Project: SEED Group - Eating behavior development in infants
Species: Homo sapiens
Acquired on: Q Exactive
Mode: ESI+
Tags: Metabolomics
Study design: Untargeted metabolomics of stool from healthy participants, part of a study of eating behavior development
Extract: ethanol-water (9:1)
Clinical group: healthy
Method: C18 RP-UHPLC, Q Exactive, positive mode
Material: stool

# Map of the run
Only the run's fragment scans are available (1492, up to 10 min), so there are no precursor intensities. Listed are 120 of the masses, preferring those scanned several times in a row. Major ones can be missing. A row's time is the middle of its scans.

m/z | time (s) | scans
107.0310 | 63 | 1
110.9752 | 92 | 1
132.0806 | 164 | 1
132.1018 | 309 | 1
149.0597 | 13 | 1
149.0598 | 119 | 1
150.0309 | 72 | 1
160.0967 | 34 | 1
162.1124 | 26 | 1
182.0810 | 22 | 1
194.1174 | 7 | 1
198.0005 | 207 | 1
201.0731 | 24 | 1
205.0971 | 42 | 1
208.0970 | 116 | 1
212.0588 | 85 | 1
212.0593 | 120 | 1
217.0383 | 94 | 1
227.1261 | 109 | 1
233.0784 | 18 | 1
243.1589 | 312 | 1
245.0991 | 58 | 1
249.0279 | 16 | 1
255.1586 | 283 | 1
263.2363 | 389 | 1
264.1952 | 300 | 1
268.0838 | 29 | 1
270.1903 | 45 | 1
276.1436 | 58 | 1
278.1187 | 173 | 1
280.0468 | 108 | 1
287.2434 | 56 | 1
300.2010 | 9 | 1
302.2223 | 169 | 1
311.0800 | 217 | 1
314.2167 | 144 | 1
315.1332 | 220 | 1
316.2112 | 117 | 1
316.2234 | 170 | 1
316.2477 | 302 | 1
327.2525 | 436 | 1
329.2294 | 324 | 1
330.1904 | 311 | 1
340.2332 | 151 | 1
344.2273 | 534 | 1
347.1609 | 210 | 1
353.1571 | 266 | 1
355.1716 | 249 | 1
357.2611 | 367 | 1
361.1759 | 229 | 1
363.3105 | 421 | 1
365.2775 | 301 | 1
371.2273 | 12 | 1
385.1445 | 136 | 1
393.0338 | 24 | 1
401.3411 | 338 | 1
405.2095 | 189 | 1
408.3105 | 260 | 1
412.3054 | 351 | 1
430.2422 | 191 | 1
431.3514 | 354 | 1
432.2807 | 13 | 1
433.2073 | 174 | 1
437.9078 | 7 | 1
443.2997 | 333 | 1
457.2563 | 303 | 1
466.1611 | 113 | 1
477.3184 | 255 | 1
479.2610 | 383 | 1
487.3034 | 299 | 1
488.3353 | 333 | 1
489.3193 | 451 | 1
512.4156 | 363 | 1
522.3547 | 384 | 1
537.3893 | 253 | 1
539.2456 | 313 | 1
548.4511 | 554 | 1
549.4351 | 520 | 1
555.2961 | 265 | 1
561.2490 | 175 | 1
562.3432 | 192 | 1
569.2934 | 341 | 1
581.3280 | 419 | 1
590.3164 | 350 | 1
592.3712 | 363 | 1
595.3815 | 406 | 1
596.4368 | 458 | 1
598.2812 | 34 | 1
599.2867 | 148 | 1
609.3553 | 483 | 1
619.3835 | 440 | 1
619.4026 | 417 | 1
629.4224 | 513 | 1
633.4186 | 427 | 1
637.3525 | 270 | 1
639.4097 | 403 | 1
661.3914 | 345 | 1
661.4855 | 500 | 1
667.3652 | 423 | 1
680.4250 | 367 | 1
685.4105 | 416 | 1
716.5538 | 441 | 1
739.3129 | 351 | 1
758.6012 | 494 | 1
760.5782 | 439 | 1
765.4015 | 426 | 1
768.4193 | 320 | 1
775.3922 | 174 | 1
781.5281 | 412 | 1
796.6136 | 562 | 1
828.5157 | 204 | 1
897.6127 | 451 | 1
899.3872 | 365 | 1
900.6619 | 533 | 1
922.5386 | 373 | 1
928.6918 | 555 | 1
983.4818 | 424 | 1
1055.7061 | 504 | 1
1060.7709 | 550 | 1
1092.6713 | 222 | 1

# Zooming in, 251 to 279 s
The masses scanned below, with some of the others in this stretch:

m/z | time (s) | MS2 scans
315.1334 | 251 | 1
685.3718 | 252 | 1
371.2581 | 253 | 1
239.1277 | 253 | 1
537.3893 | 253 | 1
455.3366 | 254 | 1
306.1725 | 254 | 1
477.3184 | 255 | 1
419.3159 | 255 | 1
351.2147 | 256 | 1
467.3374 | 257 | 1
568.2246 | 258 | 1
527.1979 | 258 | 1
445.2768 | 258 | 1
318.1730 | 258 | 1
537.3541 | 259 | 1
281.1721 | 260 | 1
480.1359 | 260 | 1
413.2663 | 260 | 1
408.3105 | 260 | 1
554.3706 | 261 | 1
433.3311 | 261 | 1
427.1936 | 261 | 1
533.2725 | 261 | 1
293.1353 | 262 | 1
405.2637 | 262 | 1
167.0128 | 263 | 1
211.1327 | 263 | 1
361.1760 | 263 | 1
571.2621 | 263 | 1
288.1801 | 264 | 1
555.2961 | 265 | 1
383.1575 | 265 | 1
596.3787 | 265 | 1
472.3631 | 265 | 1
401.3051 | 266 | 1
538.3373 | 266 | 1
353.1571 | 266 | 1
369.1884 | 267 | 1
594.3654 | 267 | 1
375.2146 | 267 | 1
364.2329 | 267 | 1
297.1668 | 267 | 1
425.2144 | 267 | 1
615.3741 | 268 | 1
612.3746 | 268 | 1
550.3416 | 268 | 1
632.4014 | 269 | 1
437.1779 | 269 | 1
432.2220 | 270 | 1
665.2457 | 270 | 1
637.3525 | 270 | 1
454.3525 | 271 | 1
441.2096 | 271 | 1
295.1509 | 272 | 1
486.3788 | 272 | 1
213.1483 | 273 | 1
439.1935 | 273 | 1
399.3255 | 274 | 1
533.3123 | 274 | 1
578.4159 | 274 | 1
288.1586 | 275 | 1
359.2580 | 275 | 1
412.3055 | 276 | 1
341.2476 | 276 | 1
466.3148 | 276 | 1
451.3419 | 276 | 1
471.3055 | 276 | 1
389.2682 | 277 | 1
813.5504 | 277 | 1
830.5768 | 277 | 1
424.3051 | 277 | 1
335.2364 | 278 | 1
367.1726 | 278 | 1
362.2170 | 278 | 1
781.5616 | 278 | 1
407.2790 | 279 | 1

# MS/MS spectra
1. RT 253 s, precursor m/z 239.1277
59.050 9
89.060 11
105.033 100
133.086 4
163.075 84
Ion C13H19O4+, likely [M+H]+ of C13H18O4; structure open. Estimated probability 0.98.
Ranked candidates for C13H18O4 [M+H]+:
  2-[2-(2-methoxyethoxy)ethoxy]-1-phenylethanone, COCCOCCOCC(=O)c1ccccc1 (14%)
  1-(2-hydroxypropoxy)propan-2-yl benzoate, CC(O)COCC(C)OC(=O)c1ccccc1 (9%)
  not listed (77%)
Assigned peaks:
  m/z 59.050 C3H7O+
  m/z 89.060 C4H9O2+
  m/z 105.033 C7H5O+
  m/z 163.075 C10H11O2+ (C3H8O2 lost)

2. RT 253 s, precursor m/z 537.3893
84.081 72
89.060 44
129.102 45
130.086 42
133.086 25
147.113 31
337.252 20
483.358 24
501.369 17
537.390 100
Level 3: C30H52N2O6 | [M+H]+ | Lys-CA or isomer | CC(CCC(=O)NC(CCCCN)C(=O)O)C1CCC2C3C(O)CC4CC(O)CCC4(C)C3CC(O)C12C The isomer Lys-bMCA (CC(CCC(=O)NC(CCCCN)C(=O)O)C1CCC2C3C(O)C(O)C4CC(O)CCC4(C)C3CCC12C) fits about as well.
Assigned peaks:
  m/z 84.081 C5H10N+
  m/z 129.102 C6H13N2O+
  m/z 130.086 C6H12NO2+
  m/z 147.113 C6H15N2O2+
  m/z 483.358 C30H47N2O3+ (3 H2O lost)
  m/z 501.369 C30H49N2O4+ (2 H2O lost)
  m/z 537.390 precursor

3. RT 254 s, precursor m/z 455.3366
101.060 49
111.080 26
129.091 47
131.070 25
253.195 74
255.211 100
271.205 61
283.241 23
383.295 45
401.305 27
Precursor loses 3 H2O to 401.305. Tentative formulas, best first: C26H47O6+, score 0.62. Top candidate: [M+H]+ of C26H46O6. Under C26H47O6+: assigned product ions: 401.305 C26H41O3+, 383.295 C26H39O2+, 131.070 C6H11O3+, 129.091 C7H13O2+, 111.080 C7H11O+, 101.060 C5H9O2+. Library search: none. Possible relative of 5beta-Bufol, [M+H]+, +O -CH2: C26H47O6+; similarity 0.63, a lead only.

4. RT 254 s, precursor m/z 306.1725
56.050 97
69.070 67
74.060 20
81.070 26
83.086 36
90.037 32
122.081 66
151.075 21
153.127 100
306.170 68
Ion C14H28NO4S+, likely [M+H]+ of C14H27NO4S; structure open. Estimated probability 0.93. Likely class: Carboxylic acids and derivatives.
Assigned peaks:
  m/z 56.050 C3H6N+
  m/z 69.070 C5H9+
  m/z 74.060 C3H8NO+
  m/z 81.070 C6H9+
  m/z 83.086 C6H11+
  m/z 90.037 C3H8NS+
  m/z 122.081 C4H12NO3+
  m/z 151.075 C9H11O2+
  m/z 153.127 C10H17O+
  m/z 306.170 precursor

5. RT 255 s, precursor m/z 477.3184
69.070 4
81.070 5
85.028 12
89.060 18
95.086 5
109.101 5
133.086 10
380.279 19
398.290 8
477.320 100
By mass alone: 109.101 C8H13+, 95.086 C7H11+, 89.060 C4H9O2+, 85.028 C4H5O2+, 81.070 C6H9+, 69.070 C5H9+. Possible markers: 89.060 (polyethylene glycol unit). No formula scored well. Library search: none.

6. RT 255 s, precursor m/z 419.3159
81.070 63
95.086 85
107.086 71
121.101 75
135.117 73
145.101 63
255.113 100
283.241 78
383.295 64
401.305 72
Precursor loses H2O to 401.305, 2 H2O to 383.295. By mass alone: 145.101 C11H13+, 135.117 C10H15+, 121.101 C9H13+, 107.086 C8H11+, 95.086 C7H11+, 81.070 C6H9+. No formula scored well. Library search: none.

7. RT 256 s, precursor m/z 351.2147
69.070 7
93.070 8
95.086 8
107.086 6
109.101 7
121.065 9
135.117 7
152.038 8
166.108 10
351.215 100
By mass alone: 135.117 C10H15+, 121.065 C8H9O+, 109.101 C8H13+, 107.086 C8H11+, 95.086 C7H11+, 93.070 C7H9+, 69.070 C5H9+. No formula scored well. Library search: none.

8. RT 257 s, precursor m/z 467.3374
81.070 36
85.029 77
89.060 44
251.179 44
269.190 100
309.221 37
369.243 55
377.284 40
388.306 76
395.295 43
Ion C27H47O6+, likely [M+H]+ of C27H46O6; structure open. Estimated probability 0.84. Likely class: Steroids and steroid derivatives.
Assigned peaks:
  m/z 81.070 C6H9+
  m/z 85.029 C4H5O2+
  m/z 251.179 C19H23+
  m/z 369.243 C24H33O3+
  m/z 377.284 C27H37O+
  m/z 395.295 C27H39O2+

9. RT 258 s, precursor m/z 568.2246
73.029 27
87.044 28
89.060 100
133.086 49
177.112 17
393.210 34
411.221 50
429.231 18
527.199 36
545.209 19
By mass alone: 89.060 C4H9O2+, 87.044 C4H7O2+, 73.029 C3H5O2+. Possible markers: 89.060 (polyethylene glycol unit). No formula scored well. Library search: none.

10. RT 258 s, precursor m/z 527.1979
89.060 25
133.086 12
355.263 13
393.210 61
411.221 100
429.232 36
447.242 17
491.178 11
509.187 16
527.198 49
Precursor loses H2O to 509.187, 2 H2O to 491.178, SO3 to 447.242. By mass alone: 89.060 C4H9O2+. Possible markers: 89.060 (polyethylene glycol unit). No formula scored well. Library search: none.

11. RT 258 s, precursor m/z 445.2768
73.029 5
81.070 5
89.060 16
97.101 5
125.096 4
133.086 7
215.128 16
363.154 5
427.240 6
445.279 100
By mass alone: 125.096 C8H13O+, 97.101 C7H13+, 89.060 C4H9O2+, 81.070 C6H9+, 73.029 C3H5O2+. Possible markers: 89.060 (polyethylene glycol unit). No formula scored well. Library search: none.

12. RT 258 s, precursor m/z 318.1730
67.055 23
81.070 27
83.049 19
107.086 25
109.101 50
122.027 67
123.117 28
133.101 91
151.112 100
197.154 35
Ion C15H28NO4S+, likely [M+H]+ of C15H27NO4S; structure open. Estimated probability 0.97. Likely class: Carboxylic acids and derivatives.
Assigned peaks:
  m/z 67.055 C5H7+
  m/z 81.070 C6H9+
  m/z 83.049 C5H7O+
  m/z 107.086 C8H11+
  m/z 109.101 C8H13+
  m/z 122.027 C3H8NO2S+
  m/z 123.117 C9H15+
  m/z 151.112 C10H15O+
  m/z 197.154 C12H21O2+

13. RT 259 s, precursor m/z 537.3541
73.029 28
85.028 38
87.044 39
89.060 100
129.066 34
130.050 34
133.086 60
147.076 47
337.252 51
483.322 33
[M+H]+ of C29H48N2O7; probably Gln-CA, CC(CCC(=O)NC(CCC(N)=O)C(=O)O)C1CCC2C3C(O)CC4CC(O)CCC4(C)C3CC(O)C12C or a near isomer. Estimated probability 0.82. Likely class: Steroids and steroid derivatives.
Assigned peaks:
  m/z 73.029 C3H5O2+
  m/z 85.028 C4H5O2+
  m/z 87.044 C4H7O2+
  m/z 129.066 C5H9N2O2+
  m/z 130.050 C5H8NO3+
  m/z 147.076 C5H11N2O3+
  m/z 483.322 C29H43N2O4+ (3 H2O lost)

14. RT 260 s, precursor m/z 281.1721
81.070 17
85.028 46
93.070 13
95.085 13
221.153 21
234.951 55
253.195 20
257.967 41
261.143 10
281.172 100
Ion C14H26NaO4+, likely [M+Na]+ of C14H26O4; structure open. This scan alone may not settle the call. Estimated probability 0.83.
Assigned peaks:
  m/z 81.070 C6H9+
  m/z 85.028 C4H5O2+
  m/z 93.070 C7H9+
  m/z 95.085 C7H11+
  m/z 221.153 C14H21O2+
  m/z 281.172 precursor

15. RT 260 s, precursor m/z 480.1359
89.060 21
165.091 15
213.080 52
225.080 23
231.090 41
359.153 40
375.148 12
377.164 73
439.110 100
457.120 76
By mass alone: 89.060 C4H9O2+. Possible markers: 89.060 (polyethylene glycol unit). No formula scored well. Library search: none.

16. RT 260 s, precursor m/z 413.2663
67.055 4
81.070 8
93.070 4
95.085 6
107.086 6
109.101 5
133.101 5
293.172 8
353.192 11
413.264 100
By mass alone: 109.101 C8H13+, 107.086 C8H11+, 95.085 C7H11+, 93.070 C7H9+, 81.070 C6H9+, 67.055 C5H7+. No formula scored well. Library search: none.

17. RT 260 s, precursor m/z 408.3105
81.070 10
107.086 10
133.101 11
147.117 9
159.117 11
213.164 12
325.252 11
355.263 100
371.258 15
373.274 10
Tentatively 7alpha-hydroxy-3-oxo-5beta-cholan-24-oate, CC(CCC(=O)O)C1CCC2C3C(O)CC4CC(=O)CCC4(C)C3CCC12C or a related isomer (C24H38O4, [M+NH4]+). Estimated probability 0.66. Likely class: Steroids and steroid derivatives.
Assigned peaks:
  m/z 81.070 C6H9+
  m/z 107.086 C8H11+
  m/z 147.117 C11H15+
  m/z 159.117 C12H15+
  m/z 213.164 C16H21+
  m/z 325.252 C23H33O+
  m/z 355.263 C24H35O2+ (2 H2O + NH3 lost)
  m/z 373.274 C24H37O3+ (H2O + NH3 lost)

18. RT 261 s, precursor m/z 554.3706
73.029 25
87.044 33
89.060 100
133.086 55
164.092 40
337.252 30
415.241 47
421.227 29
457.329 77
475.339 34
Ion C30H52NO8+, likely [M+H]+ of C30H51NO8; structure open. Estimated probability 0.80. Likely class: Steroids and steroid derivatives. This scan alone may not settle the call.
Ranked candidates for C30H51NO8 [M+H]+:
  CC(CCC(=O)NC(CC(C)(O)CO)C(=O)O)C1CCC2C3C(O)CC4CC(O)CCC4(C)C3CC(O)C12C (in silico) (7%)
  CC(CCC(=O)NC(C(=O)O)C(O)C(C)(C)O)C1CCC2C3C(O)CC4CC(O)CCC4(C)C3CC(O)C12C (in silico) (5%)
  not listed (88%)
Assigned peaks:
  m/z 73.029 C3H5O2+
  m/z 87.044 C4H7O2+
  m/z 164.092 C6H14NO4+

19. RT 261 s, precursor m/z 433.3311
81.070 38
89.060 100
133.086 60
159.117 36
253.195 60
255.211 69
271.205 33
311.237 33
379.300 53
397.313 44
Tentatively Calcitetrol, C=C1C(=CC=C2CCCC3(C)C2CCC3C(C)CCC(O)C(C)(C)O)CC(O)CC1O or a related isomer (C27H44O4, [M+H]+). Estimated probability 0.51. Likely class: Steroids and steroid derivatives.
Ranked candidates for C27H44O4 [M+H]+:
  Calcitetrol, C=C1C(=CC=C2CCCC3(C)C2CCC3C(C)CCC(O)C(C)(C)O)CC(O)CC1O (19%)
  C=C1CCC(O)CC1=CC=C1CCCC2(C)C1CCC2C(C)C(O)CC(O)C(C)(C)O (12%)
  20S,23,24-trihydroxycholecalciferol, C=C1CCC(O)CC1=CC=C1CCCC2(C)C1CCC2C(C)(O)CC(O)C(O)C(C)C (8%)
  CC(C(O)CC(=O)C(C)(C)O)C1CCC2C3CC=C4CC(O)CCC4(C)C3CCC12C (4%)
  C=C(C)C(O)CC(O)C(C)C1CCC2C3CC4OC45CC(O)CCC5(C)C3CCC12C (in silico) (3%)
  not listed (54%)
Assigned peaks:
  m/z 81.070 C6H9+
  m/z 159.117 C12H15+
  m/z 255.211 C19H27+
  m/z 271.205 C19H27O+
  m/z 379.300 C27H39O+ (3 H2O lost)

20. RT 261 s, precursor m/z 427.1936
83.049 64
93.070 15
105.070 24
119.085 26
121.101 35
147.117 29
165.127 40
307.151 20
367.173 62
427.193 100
Ion C19H32NaO9+, likely [M+Na]+ of C19H32O9; structure open. Estimated probability 0.97. Likely class: Carboxylic acids and derivatives.
Assigned peaks:
  m/z 83.049 C5H7O+
  m/z 93.070 C7H9+
  m/z 105.070 C8H9+
  m/z 119.085 C9H11+
  m/z 121.101 C9H13+
  m/z 147.117 C11H15+
  m/z 165.127 C11H17O+
  m/z 307.151 C15H24NaO5+
  m/z 367.173 C17H28NaO7+ (C2H4O2 lost)
  m/z 427.193 precursor

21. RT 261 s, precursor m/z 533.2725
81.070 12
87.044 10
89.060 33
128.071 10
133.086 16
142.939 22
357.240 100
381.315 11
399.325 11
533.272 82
Ion C27H42NaO9+, likely [M+Na]+ of C27H42O9; structure open. Estimated probability 0.94.
Assigned peaks:
  m/z 81.070 C6H9+
  m/z 87.044 C4H7O2+
  m/z 89.060 C4H9O2+
  m/z 357.240 C21H34NaO3+
  m/z 533.272 precursor

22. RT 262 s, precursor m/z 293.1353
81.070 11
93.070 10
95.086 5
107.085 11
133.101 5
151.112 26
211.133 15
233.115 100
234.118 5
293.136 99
Best ion formula, uncertain: C14H22NaO5+. Estimated probability 0.69.
Assigned peaks:
  m/z 81.070 C6H9+
  m/z 93.070 C7H9+
  m/z 95.086 C7H11+
  m/z 107.085 C8H11+
  m/z 151.112 C10H15O+
  m/z 211.133 C12H19O3+ (C2H3NaO2 lost)
  m/z 233.115 C12H18NaO3+ (C2H4O2 lost)
  m/z 293.136 precursor

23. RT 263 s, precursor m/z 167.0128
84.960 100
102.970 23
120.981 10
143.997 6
Likely inorganic or metal-containing ion. Estimated probability 0.80.

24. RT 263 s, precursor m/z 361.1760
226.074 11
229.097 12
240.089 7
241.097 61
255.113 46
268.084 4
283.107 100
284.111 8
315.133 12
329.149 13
Ion C19H25N2O5+, likely [M+H]+ of C19H24N2O5; structure open. Estimated probability 0.90.
Assigned peaks:
  m/z 226.074 C13H10N2O2+•
  m/z 229.097 C13H13N2O2+
  m/z 241.097 C14H13N2O2+
  m/z 255.113 C15H15N2O2+
  m/z 283.107 C16H15N2O3+
  m/z 315.133 C17H19N2O4+ (C2H6O lost)
  m/z 329.149 C18H21N2O4+ (CH4O lost)

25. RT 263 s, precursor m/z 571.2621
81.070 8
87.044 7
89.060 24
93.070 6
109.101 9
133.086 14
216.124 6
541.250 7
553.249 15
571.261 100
By mass alone: 109.101 C8H13+, 93.070 C7H9+, 89.060 C4H9O2+, 87.044 C4H7O2+, 81.070 C6H9+. Possible markers: 89.060 (polyethylene glycol unit). No formula scored well. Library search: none.

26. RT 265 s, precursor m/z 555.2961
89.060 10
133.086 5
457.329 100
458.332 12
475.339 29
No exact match. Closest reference: a known compound, CC(CCC(CCO)OS(=O)(=O)O)C1CCC2C3C(O)CC4CC(O)CCC4(C)C3CC(O)C12C ([M+Na]+ 541.2806), shifted by +14.0157 (+CH2). Formula C27H48O8S, [M+Na]+. The link is tentative.
Assigned peaks:
  m/z 457.329 C27H46NaO4+ (H2O4S lost)
  m/z 475.339 C27H48NaO5+ (SO3 lost)

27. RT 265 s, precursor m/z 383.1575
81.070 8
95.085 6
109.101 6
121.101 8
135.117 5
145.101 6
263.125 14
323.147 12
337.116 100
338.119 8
Appears at about the same time as scan 24, and the two masses fit one molecule, C19H24N2O5, as [M+H]+ there and [M+Na]+ here. Going by this scan only: Precursor loses C2H6O to 337.116. By mass alone: 145.101 C11H13+, 135.117 C10H15+, 121.101 C9H13+, 109.101 C8H13+, 95.085 C7H11+, 81.070 C6H9+. Tentative formulas, best first: C19H24N2NaO5+, score 0.12. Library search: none.

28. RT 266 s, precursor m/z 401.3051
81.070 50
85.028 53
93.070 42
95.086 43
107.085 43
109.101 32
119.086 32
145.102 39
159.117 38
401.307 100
The ion is C26H41O3+. Estimated probability 1.00. Likely class: Steroids and steroid derivatives.
Assigned peaks:
  m/z 81.070 C6H9+
  m/z 85.028 C4H5O2+
  m/z 93.070 C7H9+
  m/z 95.086 C7H11+
  m/z 107.085 C8H11+
  m/z 109.101 C8H13+
  m/z 119.086 C9H11+
  m/z 145.102 C11H13+
  m/z 159.117 C12H15+
  m/z 401.307 precursor

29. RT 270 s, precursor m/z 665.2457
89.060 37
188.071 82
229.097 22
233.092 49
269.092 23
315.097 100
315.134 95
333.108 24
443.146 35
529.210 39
By mass alone: 89.060 C4H9O2+. Possible markers: 89.060 (polyethylene glycol unit). No formula scored well. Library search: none.

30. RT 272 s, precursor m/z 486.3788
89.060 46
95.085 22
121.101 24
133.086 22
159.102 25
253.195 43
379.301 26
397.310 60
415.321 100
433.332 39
Ion C27H52NO6+, likely [M+NH4]+ of C27H48O6; structure open. Estimated probability 0.98. Likely class: Steroids and steroid derivatives.
Assigned peaks:
  m/z 95.085 C7H11+
  m/z 121.101 C9H13+
  m/z 159.102 C8H15O3+
  m/z 253.195 C19H25+
  m/z 397.310 C27H41O2+
  m/z 415.321 C27H43O3+
  m/z 433.332 C27H45O4+ (2 H2O + NH3 lost)

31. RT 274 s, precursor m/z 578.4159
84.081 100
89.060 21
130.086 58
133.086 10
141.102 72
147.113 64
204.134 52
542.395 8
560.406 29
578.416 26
Ion C32H56N3O6+, likely [M+H]+ of C32H55N3O6; structure open. Estimated probability 0.98. Likely class: Steroids and steroid derivatives.
Ranked candidates for C32H55N3O6 [M+H]+:
  CC(CCC(=O)NCC(=O)O)C1CCC2C3C(O)CC4CC(NC(CCCCN)C(=O)O)CCC4(C)C3CCC12C (10%)
  CC(CCC(=O)NCC(=O)O)C1CCC2C3C(O)CC4CC(NCCCCC(N)C(=O)O)CCC4(C)C3CCC12C (6%)
  CC(CCC(=O)NCC(=O)NC(CCCCN)C(=O)O)C1CCC2C3CC(O)C4CC(O)CCC4(C)C3CCC12C (in silico) (3%)
  not listed (81%)
Assigned peaks:
  m/z 84.081 C5H10N+
  m/z 130.086 C6H12NO2+
  m/z 141.102 C7H13N2O+
  m/z 147.113 C6H15N2O2+
  m/z 204.134 C8H18N3O3+
  m/z 542.395 C32H52N3O4+ (2 H2O lost)
  m/z 560.406 C32H54N3O5+ (H2O lost)
  m/z 578.416 precursor

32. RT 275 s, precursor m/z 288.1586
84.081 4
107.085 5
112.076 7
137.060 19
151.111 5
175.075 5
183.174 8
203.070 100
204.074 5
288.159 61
The ion is C17H22NO3+. Estimated probability 1.00. Likely class: Phenols.
Assigned peaks:
  m/z 84.081 C5H10N+
  m/z 107.085 C8H11+
  m/z 112.076 C6H10NO+
  m/z 137.060 C8H9O2+
  m/z 151.111 C10H15O+
  m/z 175.075 C11H11O2+
  m/z 203.070 C12H11O3+ (C5H11N lost)
  m/z 288.159 precursor

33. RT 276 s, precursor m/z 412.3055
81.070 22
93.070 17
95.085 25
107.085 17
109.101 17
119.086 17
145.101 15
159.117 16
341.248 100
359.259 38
[M+NH4]+ of C23H38O5; probably Norcholic acid, CC(CC(=O)O)C1CCC2C3C(O)CC4CC(O)CCC4(C)C3CC(O)C12C or a near isomer. Estimated probability 0.78. Likely class: Steroids and steroid derivatives.
Ranked candidates for C23H38O5 [M+NH4]+:
  Norcholic acid, CC(CC(=O)O)C1CCC2C3C(O)CC4CC(O)CCC4(C)C3CC(O)C12C (14%)
  CC(CCC(=O)O)C1CCC2C1C(O)CC1C2C(O)CC2CC(O)CCC21C (6%)
  Noravicholic acid, CC(CC(=O)O)C1C(O)CC2C3C(O)CC4CC(O)CCC4(C)C3CCC21C (4%)
  CC(CCC(=O)O)C1CCC2C3C(O)CC4CC(O)CCC4C3CC(O)C12C (4%)
  CC12CCC(O)CC1CC(O)C1C2CC(O)C2(C)C(CCCC(=O)O)CCC12 (4%)
  not listed (68%)
Assigned peaks:
  m/z 81.070 C6H9+
  m/z 93.070 C7H9+
  m/z 95.085 C7H11+
  m/z 107.085 C8H11+
  m/z 109.101 C8H13+
  m/z 119.086 C9H11+
  m/z 145.101 C11H13+
  m/z 159.117 C12H15+
  m/z 341.248 C23H33O2+
  m/z 359.259 C23H35O3+ (2 H2O + NH3 lost)

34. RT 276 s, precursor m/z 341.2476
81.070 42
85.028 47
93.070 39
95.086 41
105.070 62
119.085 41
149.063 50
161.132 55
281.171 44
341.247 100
The ion is C23H33O2+. Estimated probability 0.97.
Assigned peaks:
  m/z 81.070 C6H9+
  m/z 85.028 C4H5O2+
  m/z 93.070 C7H9+
  m/z 95.086 C7H11+
  m/z 105.070 C8H9+
  m/z 119.085 C9H11+
  m/z 161.132 C12H17+
  m/z 341.247 precursor

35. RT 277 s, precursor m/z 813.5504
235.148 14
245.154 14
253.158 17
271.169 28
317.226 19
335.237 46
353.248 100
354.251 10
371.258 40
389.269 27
The ion is C48H77O10+. Estimated probability 1.00. Likely class: Steroids and steroid derivatives.
Assigned peaks:
  m/z 235.148 C18H19+
  m/z 245.154 C16H21O2+
  m/z 253.158 C18H21O+
  m/z 271.169 C18H23O2+
  m/z 317.226 C24H29+
  m/z 335.237 C24H31O+
  m/z 353.248 C24H33O2+
  m/z 371.258 C24H35O3+
  m/z 389.269 C24H37O4+

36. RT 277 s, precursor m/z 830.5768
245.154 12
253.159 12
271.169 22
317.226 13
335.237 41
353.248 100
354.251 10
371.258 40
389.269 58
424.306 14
Tentatively CC(CCC(=O)O)C1CCC2C3C(=O)C(O)C4CC(O)CCC4(C)C3CCC12C or a related isomer (C24H38O5, [2M+NH4]+). Estimated probability 0.68. Likely class: Steroids and steroid derivatives. Another ion of the same compound would help confirm this.
Assigned peaks:
  m/z 245.154 C16H21O2+
  m/z 253.159 C18H21O+
  m/z 271.169 C18H23O2+
  m/z 317.226 C24H29+
  m/z 335.237 C24H31O+
  m/z 353.248 C24H33O2+
  m/z 371.258 C24H35O3+
  m/z 389.269 C24H37O4+
  m/z 424.306 C24H42NO5+

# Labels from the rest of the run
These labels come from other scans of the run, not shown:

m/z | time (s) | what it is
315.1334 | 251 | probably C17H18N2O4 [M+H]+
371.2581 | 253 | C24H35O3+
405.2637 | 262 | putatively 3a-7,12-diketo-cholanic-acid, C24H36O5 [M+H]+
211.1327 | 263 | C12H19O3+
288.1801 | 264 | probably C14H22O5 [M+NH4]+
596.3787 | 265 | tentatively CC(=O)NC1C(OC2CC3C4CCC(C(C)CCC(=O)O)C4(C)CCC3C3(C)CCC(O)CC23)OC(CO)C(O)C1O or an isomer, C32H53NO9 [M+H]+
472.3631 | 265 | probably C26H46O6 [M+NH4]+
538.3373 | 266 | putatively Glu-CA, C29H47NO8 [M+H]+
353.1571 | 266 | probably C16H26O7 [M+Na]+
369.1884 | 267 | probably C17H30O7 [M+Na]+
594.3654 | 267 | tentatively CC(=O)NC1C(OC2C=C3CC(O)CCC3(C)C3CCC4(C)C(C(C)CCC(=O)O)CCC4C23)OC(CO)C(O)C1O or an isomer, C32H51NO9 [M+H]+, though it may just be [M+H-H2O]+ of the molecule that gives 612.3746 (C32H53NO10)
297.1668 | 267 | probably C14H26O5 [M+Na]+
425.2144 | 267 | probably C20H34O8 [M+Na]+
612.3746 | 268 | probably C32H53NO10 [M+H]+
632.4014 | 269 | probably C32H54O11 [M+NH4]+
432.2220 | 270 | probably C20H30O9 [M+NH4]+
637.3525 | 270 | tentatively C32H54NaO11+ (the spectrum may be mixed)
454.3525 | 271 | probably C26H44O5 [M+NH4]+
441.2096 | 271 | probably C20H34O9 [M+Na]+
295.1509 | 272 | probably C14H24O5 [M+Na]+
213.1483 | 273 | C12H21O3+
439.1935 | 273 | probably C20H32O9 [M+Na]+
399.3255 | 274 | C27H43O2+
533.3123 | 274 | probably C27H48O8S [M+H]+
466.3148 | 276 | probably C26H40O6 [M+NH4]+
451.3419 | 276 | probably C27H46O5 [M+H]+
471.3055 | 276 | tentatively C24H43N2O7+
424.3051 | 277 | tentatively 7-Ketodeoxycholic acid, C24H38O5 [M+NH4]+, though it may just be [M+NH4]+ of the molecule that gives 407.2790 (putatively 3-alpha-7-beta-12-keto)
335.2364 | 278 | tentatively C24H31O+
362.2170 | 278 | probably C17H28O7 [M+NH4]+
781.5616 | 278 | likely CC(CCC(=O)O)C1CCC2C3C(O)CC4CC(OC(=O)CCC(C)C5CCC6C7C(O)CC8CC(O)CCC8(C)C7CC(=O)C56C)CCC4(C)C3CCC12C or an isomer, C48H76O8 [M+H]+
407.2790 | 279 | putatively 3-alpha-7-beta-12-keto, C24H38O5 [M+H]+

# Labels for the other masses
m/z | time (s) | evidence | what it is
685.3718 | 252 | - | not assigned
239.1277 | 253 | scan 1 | probably C13H18O4 [M+H]+
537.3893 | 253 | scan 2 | tentatively Lys-CA or an isomer, C30H52N2O6 [M+H]+
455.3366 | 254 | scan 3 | not assigned
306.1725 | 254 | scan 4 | probably C14H27NO4S [M+H]+
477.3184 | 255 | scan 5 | not assigned
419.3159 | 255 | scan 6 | not assigned
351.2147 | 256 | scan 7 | not assigned
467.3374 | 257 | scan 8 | probably C27H46O6 [M+H]+
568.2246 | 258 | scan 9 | not assigned
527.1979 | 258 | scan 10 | not assigned
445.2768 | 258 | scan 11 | not assigned
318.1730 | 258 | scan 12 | probably C15H27NO4S [M+H]+
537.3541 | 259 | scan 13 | likely Gln-CA or an isomer, C29H48N2O7 [M+H]+
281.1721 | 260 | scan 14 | probably C14H26O4 [M+Na]+
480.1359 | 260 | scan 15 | not assigned
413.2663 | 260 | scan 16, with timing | probably [M+Na]+ of the molecule that gives 408.3105 (tentatively 7alpha-hydroxy-3-oxo-5beta-cholan-24-oate or an isomer)
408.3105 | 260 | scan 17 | tentatively 7alpha-hydroxy-3-oxo-5beta-cholan-24-oate or an isomer, C24H38O4 [M+NH4]+
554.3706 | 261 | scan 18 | probably C30H51NO8 [M+H]+
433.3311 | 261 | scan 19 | tentatively Calcitetrol or an isomer, C27H44O4 [M+H]+
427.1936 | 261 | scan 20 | probably C19H32O9 [M+Na]+
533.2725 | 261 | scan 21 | probably C27H42O9 [M+Na]+
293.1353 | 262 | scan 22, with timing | probably [M+Na]+ of the molecule that gives 288.1801 (C14H22O5)
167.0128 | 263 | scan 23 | probably an inorganic or metal-containing ion
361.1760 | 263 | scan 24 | probably C19H24N2O5 [M+H]+
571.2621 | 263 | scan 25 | not assigned
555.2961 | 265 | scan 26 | probably C27H48O8S [M+Na]+
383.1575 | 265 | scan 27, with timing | probably [M+Na]+ of the molecule that gives 361.1760 (C19H24N2O5)
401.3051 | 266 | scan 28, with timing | probably [M+H-2H2O]+ of the molecule that gives 454.3525 (C26H44O5)
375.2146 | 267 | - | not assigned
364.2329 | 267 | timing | probably [M+NH4]+ of the molecule that gives 369.1884 (C17H30O7)
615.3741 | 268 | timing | probably [M+H]+ of the molecule that gives 632.4014 (C32H54O11)
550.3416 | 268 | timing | probably [M+NH4]+ of the molecule that gives 555.2961 (C27H48O8S)
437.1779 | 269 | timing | probably [M+Na]+ of the molecule that gives 432.2220 (C20H30O9)
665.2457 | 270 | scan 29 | not assigned
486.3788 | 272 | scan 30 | probably C27H48O6 [M+NH4]+
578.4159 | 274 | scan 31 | probably C32H55N3O6 [M+H]+
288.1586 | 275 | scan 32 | C17H22NO3+
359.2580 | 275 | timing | probably [M+H-2H2O]+ of the molecule that gives 412.3055 (likely Norcholic acid or an isomer)
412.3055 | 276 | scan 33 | likely Norcholic acid or an isomer, C23H38O5 [M+NH4]+
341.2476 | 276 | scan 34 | C23H33O2+
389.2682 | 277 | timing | probably [M+H-H2O]+ of the molecule that gives 407.2790 (putatively 3-alpha-7-beta-12-keto)
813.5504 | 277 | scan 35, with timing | probably [2M+H]+ of the molecule that gives 407.2790 (putatively 3-alpha-7-beta-12-keto)
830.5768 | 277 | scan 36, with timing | tentatively CC(CCC(=O)O)C1CCC2C3C(=O)C(O)C4CC(O)CCC4(C)C3CCC12C or an isomer, C24H38O5 [2M+NH4]+, though it may just be [2M+NH4]+ of the molecule that gives 407.2790 (putatively 3-alpha-7-beta-12-keto)
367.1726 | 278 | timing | probably [M+Na]+ of the molecule that gives 362.2170 (C17H28O7)

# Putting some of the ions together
- At 260 s, 2 masses probably come from one molecule, tentatively 7alpha-hydroxy-3-oxo-5beta-cholan-24-oate or an isomer (C24H38O4): 408.3105 [M+NH4]+ and 413.2663 [M+Na]+.
- At 263 s, 2 masses probably come from one molecule, C19H24N2O5: 361.1760 [M+H]+ and 383.1575 [M+Na]+.
- At 264 s, 2 masses probably come from one molecule, C14H22O5: 288.1801 [M+NH4]+ and 293.1353 [M+Na]+.
- At 265 s, 2 masses probably come from one molecule, C27H48O8S: 555.2961 [M+Na]+ and 550.3416 [M+NH4]+.
- At 267 s, 2 masses probably come from one molecule, C17H30O7: 369.1884 [M+Na]+ and 364.2329 [M+NH4]+.
- At 269 s, 2 masses probably come from one molecule, C32H54O11: 632.4014 [M+NH4]+ and 615.3741 [M+H]+.
- At 270 s, 2 masses probably come from one molecule, C20H30O9: 432.2220 [M+NH4]+ and 437.1779 [M+Na]+.
- At 271 s, 2 masses probably come from one molecule, C26H44O5: 454.3525 [M+NH4]+ and 401.3051 [M+H-2H2O]+.
- At 276 s, 2 masses probably come from one molecule, likely Norcholic acid or an isomer (C23H38O5): 412.3055 [M+NH4]+ and 359.2580 [M+H-2H2O]+.
- At 278 s, 2 masses probably come from one molecule, C17H28O7: 362.2170 [M+NH4]+ and 367.1726 [M+Na]+.
- At 279 s, 3 masses probably come from one molecule, putatively 3-alpha-7-beta-12-keto (C24H38O5): 407.2790 [M+H]+, 389.2682 [M+H-H2O]+ and 813.5504 [2M+H]+.